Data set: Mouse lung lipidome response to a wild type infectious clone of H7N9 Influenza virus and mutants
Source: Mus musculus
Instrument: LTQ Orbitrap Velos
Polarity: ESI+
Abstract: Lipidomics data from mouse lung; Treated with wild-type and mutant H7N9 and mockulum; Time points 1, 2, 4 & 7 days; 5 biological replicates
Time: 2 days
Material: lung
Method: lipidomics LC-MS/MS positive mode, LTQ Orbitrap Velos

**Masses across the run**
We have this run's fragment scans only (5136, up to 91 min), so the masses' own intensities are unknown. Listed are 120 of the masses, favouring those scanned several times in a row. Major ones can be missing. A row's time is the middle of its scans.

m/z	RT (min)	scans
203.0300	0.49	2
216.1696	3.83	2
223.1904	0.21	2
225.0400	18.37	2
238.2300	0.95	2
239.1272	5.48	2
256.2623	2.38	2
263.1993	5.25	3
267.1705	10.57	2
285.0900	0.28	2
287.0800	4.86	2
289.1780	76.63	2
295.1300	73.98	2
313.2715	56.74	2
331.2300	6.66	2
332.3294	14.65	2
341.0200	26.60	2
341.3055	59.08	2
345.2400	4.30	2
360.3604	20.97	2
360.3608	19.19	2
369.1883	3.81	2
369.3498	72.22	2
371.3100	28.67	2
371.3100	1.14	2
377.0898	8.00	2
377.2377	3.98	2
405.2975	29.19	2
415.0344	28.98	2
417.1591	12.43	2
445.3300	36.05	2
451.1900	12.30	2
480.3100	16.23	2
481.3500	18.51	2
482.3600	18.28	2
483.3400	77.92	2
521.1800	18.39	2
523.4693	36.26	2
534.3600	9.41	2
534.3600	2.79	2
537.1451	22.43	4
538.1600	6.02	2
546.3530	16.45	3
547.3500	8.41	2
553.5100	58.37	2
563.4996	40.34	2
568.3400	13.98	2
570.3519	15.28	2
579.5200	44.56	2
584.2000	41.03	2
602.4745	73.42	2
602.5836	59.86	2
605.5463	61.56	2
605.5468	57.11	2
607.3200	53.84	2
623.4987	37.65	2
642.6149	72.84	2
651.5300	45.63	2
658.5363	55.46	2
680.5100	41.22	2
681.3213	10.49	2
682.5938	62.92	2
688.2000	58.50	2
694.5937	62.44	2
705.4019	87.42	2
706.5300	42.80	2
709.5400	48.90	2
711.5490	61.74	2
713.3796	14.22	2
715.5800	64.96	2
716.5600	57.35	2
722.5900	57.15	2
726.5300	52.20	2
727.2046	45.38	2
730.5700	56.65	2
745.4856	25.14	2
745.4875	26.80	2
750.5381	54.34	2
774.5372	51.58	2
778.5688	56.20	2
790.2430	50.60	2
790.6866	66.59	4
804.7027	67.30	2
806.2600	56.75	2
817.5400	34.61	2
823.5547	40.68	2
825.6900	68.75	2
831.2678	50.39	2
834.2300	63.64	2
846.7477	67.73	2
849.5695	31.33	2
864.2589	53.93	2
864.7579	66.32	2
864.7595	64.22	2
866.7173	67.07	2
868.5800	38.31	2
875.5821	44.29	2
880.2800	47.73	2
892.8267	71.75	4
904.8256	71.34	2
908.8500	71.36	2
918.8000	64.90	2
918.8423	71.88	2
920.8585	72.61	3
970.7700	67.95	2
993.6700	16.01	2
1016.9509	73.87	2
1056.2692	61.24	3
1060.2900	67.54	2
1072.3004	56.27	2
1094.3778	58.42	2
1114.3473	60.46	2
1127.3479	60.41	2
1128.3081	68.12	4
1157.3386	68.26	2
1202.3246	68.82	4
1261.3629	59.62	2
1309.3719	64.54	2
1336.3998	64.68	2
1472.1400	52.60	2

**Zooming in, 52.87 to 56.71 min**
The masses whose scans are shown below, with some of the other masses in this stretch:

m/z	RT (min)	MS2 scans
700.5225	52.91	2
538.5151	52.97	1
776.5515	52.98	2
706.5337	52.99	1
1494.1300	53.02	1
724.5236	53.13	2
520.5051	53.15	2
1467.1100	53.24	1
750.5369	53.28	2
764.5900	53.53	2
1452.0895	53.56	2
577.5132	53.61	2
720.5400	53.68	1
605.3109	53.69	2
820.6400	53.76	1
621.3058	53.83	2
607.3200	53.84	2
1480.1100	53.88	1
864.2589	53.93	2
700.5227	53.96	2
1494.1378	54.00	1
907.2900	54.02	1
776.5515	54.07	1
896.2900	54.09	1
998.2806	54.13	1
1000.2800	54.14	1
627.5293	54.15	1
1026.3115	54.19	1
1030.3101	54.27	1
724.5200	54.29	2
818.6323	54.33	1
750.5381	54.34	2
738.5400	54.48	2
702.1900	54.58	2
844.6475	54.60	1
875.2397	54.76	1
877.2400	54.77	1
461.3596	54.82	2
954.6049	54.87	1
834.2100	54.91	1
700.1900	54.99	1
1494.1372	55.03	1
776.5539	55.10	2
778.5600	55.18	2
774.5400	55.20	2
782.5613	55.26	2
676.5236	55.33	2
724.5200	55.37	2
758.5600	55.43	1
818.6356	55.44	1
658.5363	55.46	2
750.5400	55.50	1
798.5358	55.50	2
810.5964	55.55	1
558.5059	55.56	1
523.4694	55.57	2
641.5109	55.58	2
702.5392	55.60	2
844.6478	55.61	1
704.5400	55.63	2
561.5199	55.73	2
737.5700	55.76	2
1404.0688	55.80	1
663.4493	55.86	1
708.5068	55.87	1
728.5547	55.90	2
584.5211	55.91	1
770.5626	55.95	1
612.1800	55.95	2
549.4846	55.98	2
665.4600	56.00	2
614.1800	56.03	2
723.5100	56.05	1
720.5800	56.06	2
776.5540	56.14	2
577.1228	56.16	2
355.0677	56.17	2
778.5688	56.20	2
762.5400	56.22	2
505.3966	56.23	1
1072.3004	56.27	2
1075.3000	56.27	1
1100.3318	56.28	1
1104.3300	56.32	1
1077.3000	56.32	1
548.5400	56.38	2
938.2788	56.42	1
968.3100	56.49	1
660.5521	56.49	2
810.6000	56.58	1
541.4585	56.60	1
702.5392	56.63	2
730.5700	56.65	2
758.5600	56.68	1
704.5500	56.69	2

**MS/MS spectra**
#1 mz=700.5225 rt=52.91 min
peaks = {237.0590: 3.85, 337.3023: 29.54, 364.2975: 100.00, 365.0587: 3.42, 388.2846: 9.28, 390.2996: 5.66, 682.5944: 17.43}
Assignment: The ion is C39H75NO7P+. This scan alone may not settle the call. Confidence 0.97.
Peaks: 364.2975 C26H38N+; 390.2996 C24H40NO3+

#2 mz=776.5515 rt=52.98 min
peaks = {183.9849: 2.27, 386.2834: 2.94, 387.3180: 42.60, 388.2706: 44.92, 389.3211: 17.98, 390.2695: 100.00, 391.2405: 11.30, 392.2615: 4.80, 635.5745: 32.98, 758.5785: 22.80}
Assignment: The ion is C45H79NO7P+. This scan alone may not settle the call.

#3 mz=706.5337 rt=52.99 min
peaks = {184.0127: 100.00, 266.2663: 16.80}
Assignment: Best ion formula, uncertain: C38H77NO8P+. Confidence 0.72.

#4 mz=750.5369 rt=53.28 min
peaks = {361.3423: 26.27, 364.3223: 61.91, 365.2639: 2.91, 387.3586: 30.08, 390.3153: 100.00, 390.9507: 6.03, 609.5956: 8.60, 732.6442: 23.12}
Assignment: The ion is C43H77NO7P+. This scan alone may not settle the call. Confidence 0.98.
Peaks: 390.3153 C28H40N+

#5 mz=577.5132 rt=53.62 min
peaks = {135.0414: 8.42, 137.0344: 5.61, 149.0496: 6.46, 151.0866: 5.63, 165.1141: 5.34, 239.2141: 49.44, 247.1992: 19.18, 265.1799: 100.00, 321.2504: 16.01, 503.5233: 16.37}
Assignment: The ion is C37H69O4+. This scan alone may not settle the call.

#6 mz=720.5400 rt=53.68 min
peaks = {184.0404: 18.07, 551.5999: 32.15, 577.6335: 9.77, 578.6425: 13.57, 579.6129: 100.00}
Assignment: Best ion formula, uncertain: C39H77NO8P+. What was isolated is the M+2 isotope of that ion.

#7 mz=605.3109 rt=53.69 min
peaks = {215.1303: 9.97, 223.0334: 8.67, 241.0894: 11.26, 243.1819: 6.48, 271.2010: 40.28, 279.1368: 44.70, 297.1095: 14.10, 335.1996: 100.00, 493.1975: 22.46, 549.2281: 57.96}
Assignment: Likely Bis (2,4-di-tert-butylphenyl) pentaerythritol diphosphite, CC(C)(C)c1ccc(OP2OCC3(CO2)COP(Oc2ccc(C(C)(C)C)cc2C(C)(C)C)OC3)c(C(C)(C)C)c1 (C33H50O6P2, [M+H]+). This scan alone may not settle the call. Confidence 0.73.
Peaks: 279.1368 C19H19O2+; 335.1996 C23H27O2+
Structure candidates for C33H50O6P2 [M+H]+, most likely first: Bis (2,4-di-tert-butylphenyl) pentaerythritol diphosphite, CC(C)(C)c1ccc(OP2OCC3(CO2)COP(Oc2ccc(C(C)(C)C)cc2C(C)(C)C)OC3)c(C(C)(C)C)c1 (0.73); not listed (0.27)

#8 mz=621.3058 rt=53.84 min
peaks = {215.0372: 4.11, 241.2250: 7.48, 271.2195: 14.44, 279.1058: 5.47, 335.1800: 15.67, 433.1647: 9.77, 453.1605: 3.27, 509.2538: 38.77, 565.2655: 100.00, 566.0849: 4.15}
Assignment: The ion is C33H51O7P2+. This scan alone may not settle the call.

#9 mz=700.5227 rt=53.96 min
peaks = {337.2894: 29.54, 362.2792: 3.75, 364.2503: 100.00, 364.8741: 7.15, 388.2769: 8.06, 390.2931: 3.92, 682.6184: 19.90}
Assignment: The ion is C39H75NO7P+. This scan alone may not settle the call. Confidence 0.97.

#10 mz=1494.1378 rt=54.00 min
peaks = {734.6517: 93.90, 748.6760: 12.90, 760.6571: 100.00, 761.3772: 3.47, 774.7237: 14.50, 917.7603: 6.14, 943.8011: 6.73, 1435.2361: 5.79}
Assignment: Best ion formula, uncertain: C80H164N2NaO16P2+. Another ion of the same compound would help confirm this. Much of the strong signal is not assigned to this ion.

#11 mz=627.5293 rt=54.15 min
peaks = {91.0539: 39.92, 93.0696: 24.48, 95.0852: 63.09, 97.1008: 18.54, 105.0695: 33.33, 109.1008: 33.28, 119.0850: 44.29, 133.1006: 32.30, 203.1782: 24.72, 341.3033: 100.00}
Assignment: Best ion formula, uncertain: C41H71O4+.
Peaks: 91.0539 C7H7+; 93.0696 C7H9+; 95.0852 C7H11+; 97.1008 C7H13+; 105.0695 C8H9+; 109.1008 C8H13+; 119.0850 C9H11+; 133.1006 C10H13+; 203.1782 C15H23+; 341.3033 C21H41O3+

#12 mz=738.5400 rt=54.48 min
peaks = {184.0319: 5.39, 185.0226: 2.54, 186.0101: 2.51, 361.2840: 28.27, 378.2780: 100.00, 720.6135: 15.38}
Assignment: Best ion formula, uncertain: C42H77NO7P+. Confidence 0.65.
Peaks: 361.2840 C20H42O3P+; 378.2780 C26H36NO+

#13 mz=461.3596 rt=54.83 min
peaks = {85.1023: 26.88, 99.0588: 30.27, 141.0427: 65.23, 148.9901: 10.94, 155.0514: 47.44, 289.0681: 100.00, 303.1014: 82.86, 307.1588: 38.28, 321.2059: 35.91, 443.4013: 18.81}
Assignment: Best ion formula, uncertain: C29H49O4+. This scan alone may not settle the call. Much of the strong signal is not assigned to this ion.

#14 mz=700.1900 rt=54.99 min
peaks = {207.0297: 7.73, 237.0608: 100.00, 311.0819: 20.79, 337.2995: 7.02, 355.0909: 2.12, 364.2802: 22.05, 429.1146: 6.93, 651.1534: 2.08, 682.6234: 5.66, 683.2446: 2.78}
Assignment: No confident match or formula.

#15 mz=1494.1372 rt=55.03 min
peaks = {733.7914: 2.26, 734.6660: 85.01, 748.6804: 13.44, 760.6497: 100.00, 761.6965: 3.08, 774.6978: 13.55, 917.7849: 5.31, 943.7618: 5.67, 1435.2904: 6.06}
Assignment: Best ion formula, uncertain: C80H164N2NaO16P2+. Another ion of the same compound would help confirm this. Much of the strong signal is not assigned to this ion.

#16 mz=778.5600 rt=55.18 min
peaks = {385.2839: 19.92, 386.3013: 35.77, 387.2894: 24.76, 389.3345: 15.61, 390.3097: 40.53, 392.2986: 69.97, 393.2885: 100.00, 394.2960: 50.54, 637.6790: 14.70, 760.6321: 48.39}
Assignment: Best ion formula, uncertain: C45H79NO7P+. What was isolated is the M+2 isotope of that ion. Confidence 0.52.

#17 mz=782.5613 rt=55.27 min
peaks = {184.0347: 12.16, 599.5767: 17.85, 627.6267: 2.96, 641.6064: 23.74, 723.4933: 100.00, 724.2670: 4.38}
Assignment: Probably PC 34:1, C42H82NO8P, as [M+Na]+. Confidence 0.72.
Peaks: 641.6064 C40H81O5+; 723.4933 C39H73NaO8P+

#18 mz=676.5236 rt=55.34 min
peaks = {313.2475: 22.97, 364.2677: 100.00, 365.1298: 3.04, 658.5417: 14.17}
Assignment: Best ion formula, uncertain: C37H75NO7P+. This scan alone may not settle the call.

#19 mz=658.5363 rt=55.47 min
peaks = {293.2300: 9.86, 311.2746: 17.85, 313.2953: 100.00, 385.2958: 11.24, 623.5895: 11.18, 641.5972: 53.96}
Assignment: The ion is C41H72NO5+. Confidence 0.98. Class: Glycerolipids. This scan alone may not settle the call.
Peaks: 293.2300 C15H33O5+; 385.2958 C25H39NO2+•

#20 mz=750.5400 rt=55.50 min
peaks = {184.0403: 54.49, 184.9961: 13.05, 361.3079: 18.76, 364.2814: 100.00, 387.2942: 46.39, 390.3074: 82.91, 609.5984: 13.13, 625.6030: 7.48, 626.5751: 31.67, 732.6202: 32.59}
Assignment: Best ion formula, uncertain: C43H77NO7P+.

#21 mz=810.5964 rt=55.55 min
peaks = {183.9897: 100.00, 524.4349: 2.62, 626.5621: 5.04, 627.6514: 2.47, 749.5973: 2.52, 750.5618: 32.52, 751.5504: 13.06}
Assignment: The ion is C46H85NO8P+. This scan alone may not settle the call. Much of the strong signal is not assigned to this ion.

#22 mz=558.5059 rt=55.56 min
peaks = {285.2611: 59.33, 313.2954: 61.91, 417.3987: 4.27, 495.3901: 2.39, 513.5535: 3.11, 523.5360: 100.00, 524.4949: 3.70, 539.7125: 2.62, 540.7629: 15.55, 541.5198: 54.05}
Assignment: Best ion formula, uncertain: C33H68NO5+. This scan alone may not settle the call. Much of the strong signal is not assigned to this ion.

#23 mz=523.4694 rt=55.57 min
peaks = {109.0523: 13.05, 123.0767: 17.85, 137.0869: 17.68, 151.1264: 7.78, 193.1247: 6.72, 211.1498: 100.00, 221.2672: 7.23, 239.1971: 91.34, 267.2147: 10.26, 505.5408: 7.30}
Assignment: The ion is C33H63O4+. This scan alone may not settle the call.

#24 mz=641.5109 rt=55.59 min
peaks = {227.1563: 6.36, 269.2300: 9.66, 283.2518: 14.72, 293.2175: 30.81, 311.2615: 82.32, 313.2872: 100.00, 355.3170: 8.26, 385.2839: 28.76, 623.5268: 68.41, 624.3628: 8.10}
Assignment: The ion is C41H69O5+. This scan alone may not settle the call. Much of the strong signal is not assigned to this ion.

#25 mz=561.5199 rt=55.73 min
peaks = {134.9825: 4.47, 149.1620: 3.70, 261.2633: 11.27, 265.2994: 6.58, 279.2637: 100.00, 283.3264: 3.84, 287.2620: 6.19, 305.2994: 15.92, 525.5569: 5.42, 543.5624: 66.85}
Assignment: Best ion formula, uncertain: C37H69O3+. This scan alone may not settle the call. Much of the strong signal is not assigned to this ion.

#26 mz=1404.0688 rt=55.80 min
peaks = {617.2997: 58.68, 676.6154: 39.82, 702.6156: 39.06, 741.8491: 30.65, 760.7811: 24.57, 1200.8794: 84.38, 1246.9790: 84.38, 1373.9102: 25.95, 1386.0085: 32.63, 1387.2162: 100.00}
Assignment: Best ion formula, uncertain: C78H153N2O14P2+. Another ion of the same compound would help confirm this. Much of the strong signal is not assigned to this ion.

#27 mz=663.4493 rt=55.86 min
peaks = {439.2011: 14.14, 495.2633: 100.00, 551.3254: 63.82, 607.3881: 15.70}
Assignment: Likely Tris(2,4-di-tert-butylphenyl)phosphate, CC(C)(C)c1ccc(OP(=O)(Oc2ccc(C(C)(C)C)cc2C(C)(C)C)Oc2ccc(C(C)(C)C)cc2C(C)(C)C)c(C(C)(C)C)c1 (C42H63O4P, [M+H]+). Confidence 0.80. Class: Organic phosphoric acids and derivatives.
Peaks: 439.2011 C26H32O4P+; 495.2633 C30H40O4P+; 551.3254 C34H48O4P+; 607.3881 C38H56O4P+
Structure candidates for C42H63O4P [M+H]+, most likely first: Tris(2,4-di-tert-butylphenyl)phosphate, CC(C)(C)c1ccc(OP(=O)(Oc2ccc(C(C)(C)C)cc2C(C)(C)C)Oc2ccc(C(C)(C)C)cc2C(C)(C)C)c(C(C)(C)C)c1 (0.80); tris(3,5-ditert-butylphenyl) phosphate, CC(C)(C)c1cc(OP(=O)(Oc2cc(C(C)(C)C)cc(C(C)(C)C)c2)Oc2cc(C(C)(C)C)cc(C(C)(C)C)c2)cc(C(C)(C)C)c1 (0.04); not listed (0.16)

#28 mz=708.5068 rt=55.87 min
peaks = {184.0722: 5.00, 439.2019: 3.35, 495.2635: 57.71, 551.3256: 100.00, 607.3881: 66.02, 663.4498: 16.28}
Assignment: Losses from the precursor: C2H7N to 663.4498. Ranked ion formulas (unconfirmed): C44H71NO4P+, score 0.13.

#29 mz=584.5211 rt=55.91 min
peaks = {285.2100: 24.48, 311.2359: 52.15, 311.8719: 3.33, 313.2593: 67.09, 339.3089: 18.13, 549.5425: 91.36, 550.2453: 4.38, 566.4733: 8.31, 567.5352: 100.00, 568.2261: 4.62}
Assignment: Best ion formula, uncertain: C35H70NO5+. Much of the strong signal is not assigned to this ion.

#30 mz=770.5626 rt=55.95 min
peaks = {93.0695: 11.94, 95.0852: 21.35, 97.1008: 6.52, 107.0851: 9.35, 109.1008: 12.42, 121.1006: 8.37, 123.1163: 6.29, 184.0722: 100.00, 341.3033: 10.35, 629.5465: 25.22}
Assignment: Losses from the precursor: C2H8NO4P to 629.5465. Fragments with one fitting formula: 123.1163 C9H15+, 121.1006 C9H13+, 109.1008 C8H13+, 107.0851 C8H11+, 97.1008 C7H13+, 95.0852 C7H11+, 93.0695 C7H9+.

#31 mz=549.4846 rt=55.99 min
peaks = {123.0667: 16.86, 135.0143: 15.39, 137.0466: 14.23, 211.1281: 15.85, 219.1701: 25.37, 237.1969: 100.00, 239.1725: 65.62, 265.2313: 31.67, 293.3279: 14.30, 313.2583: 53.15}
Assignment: The ion is C35H65O4+. This scan alone may not settle the call. Much of the strong signal is not assigned to this ion.

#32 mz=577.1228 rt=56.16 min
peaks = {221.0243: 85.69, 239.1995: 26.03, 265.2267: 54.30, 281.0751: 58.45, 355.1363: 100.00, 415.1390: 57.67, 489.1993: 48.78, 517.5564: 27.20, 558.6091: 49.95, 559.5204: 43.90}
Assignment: Likely siloxane background ion. This scan alone may not settle the call. Confidence 0.93.

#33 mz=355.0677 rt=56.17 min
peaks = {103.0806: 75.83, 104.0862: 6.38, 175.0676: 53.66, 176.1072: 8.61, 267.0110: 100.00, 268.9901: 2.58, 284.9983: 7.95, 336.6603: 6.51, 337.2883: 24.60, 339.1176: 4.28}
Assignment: Likely siloxane background ion. This scan alone may not settle the call. Confidence 0.93.

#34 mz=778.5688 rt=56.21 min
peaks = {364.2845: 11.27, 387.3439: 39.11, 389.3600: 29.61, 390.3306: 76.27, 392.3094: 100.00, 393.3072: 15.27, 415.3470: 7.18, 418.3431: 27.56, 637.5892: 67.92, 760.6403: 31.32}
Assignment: Best ion formula, uncertain: C45H81NO7P+. This scan alone may not settle the call.

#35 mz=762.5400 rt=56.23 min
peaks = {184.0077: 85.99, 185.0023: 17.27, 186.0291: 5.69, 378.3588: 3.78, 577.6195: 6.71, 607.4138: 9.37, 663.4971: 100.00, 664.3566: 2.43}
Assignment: Best ion formula, uncertain: C44H77NO7P+. This scan alone may not settle the call.

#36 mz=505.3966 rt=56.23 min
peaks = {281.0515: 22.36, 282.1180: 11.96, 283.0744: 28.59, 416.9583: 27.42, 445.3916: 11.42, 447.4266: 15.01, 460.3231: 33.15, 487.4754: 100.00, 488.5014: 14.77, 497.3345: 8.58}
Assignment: Best ion formula, uncertain: C30H53N2O4+. This scan alone may not settle the call. Much of the strong signal is not assigned to this ion.

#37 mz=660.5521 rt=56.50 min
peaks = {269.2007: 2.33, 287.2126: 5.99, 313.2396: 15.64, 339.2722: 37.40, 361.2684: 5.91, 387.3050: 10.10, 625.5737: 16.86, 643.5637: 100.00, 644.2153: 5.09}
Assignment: Best ion formula, uncertain: C41H74NO5+. Much of the strong signal is not assigned to this ion.

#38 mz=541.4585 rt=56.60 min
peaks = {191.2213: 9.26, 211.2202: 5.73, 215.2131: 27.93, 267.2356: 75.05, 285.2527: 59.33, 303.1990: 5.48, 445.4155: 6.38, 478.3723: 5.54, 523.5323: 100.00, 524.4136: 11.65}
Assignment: The ion is C36H61O3+. This scan alone may not settle the call. Much of the strong signal is not assigned to this ion.

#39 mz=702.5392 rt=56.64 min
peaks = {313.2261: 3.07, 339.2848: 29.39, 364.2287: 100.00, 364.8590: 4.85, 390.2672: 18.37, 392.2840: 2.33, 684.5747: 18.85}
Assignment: Best ion formula, uncertain: C39H77NO7P+. Confidence 0.81. Class: Glycerophospholipids.

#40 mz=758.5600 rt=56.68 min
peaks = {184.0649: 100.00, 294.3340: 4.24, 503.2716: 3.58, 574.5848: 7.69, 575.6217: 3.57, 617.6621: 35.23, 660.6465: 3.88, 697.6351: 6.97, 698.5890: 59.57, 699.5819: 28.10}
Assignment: Best ion formula, uncertain: C40H82NNaO8P+. Another ion of the same compound would help confirm this.

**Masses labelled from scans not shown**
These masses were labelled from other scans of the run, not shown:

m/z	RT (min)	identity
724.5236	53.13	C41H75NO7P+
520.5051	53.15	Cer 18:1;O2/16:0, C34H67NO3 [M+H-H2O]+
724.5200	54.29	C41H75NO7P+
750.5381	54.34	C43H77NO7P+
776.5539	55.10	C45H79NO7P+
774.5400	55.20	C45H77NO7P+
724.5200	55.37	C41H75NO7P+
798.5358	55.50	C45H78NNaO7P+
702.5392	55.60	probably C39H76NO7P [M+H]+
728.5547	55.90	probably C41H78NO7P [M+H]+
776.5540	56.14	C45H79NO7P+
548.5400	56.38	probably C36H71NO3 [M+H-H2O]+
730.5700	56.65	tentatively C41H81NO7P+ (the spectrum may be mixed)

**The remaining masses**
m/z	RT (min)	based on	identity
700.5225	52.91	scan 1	probably C39H75NO7P+
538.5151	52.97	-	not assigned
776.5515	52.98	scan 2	probably C45H79NO7P+
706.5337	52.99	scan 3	tentatively C38H77NO8P+
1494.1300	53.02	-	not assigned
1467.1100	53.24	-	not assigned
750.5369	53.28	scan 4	probably C43H77NO7P+
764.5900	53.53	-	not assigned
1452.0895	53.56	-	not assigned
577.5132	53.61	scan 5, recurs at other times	probably C37H69O4+ (perhaps background, or a peak's tail)
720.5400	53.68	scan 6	perhaps an isotope peak of C39H77NO8P+
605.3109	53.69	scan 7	likely Bis (2,4-di-tert-butylphenyl) pentaerythritol diphosphite, C33H50O6P2 [M+H]+, usually a lab contaminant
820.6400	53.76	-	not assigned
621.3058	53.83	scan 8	probably C33H51O7P2+
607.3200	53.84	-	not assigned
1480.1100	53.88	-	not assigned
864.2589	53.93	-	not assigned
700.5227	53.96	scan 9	probably C39H75NO7P+
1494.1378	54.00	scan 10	tentatively C80H164N2NaO16P2+ (the spectrum may be mixed)
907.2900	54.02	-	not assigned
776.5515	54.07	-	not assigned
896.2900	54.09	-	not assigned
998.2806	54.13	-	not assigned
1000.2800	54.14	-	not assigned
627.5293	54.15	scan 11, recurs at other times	tentatively C41H71O4+ (perhaps background, or a peak's tail)
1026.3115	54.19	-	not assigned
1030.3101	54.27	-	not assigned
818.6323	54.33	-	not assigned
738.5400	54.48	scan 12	tentatively C42H77NO7P+
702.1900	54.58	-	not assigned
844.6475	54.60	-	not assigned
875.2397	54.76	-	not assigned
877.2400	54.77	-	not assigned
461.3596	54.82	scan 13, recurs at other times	tentatively C29H49O4+ (the spectrum may be mixed) (perhaps background, or a peak's tail)
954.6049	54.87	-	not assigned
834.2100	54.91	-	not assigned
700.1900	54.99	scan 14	not assigned
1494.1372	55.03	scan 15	tentatively C80H164N2NaO16P2+ (the spectrum may be mixed)
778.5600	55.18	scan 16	perhaps an isotope peak of C45H79NO7P+
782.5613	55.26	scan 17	likely PC 34:1, C42H82NO8P [M+Na]+
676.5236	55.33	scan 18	tentatively C37H75NO7P+
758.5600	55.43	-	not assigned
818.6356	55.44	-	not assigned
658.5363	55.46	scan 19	probably C41H72NO5+
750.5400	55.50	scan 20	tentatively C43H77NO7P+
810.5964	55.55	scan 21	probably C46H85NO8P+ (the spectrum may be mixed)
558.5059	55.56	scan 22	tentatively C33H68NO5+ (the spectrum may be mixed)
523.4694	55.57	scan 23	probably C33H63O4+
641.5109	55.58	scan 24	probably C41H69O5+ (the spectrum may be mixed)
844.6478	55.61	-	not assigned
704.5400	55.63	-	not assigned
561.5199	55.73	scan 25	tentatively C37H69O3+ (the spectrum may be mixed)
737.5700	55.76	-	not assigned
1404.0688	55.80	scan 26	tentatively C78H153N2O14P2+ (the spectrum may be mixed)
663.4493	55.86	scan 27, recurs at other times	likely Tris(2,4-di-tert-butylphenyl)phosphate, C42H63O4P [M+H]+, usually a lab contaminant (perhaps background, or a peak's tail)
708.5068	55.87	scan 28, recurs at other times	not assigned (perhaps background, or a peak's tail)
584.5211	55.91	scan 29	tentatively C35H70NO5+ (the spectrum may be mixed)
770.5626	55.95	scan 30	not assigned
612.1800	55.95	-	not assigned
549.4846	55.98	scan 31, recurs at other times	probably C35H65O4+ (the spectrum may be mixed) (perhaps background, or a peak's tail)
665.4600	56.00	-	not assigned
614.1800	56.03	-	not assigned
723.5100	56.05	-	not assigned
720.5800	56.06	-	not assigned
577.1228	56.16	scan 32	probably a siloxane background ion
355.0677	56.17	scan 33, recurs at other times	probably a siloxane background ion (perhaps background, or a peak's tail)
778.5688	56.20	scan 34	tentatively C45H81NO7P+
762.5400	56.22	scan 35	tentatively C44H77NO7P+
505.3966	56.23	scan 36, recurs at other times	tentatively C30H53N2O4+ (the spectrum may be mixed) (perhaps background, or a peak's tail)
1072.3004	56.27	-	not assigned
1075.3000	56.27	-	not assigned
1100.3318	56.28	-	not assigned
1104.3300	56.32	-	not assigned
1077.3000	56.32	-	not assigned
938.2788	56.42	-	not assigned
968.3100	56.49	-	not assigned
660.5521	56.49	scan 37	tentatively C41H74NO5+ (the spectrum may be mixed)
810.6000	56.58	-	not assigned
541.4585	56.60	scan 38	probably C36H61O3+ (the spectrum may be mixed)
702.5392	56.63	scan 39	tentatively C39H77NO7P+
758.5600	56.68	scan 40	tentatively C40H82NNaO8P+
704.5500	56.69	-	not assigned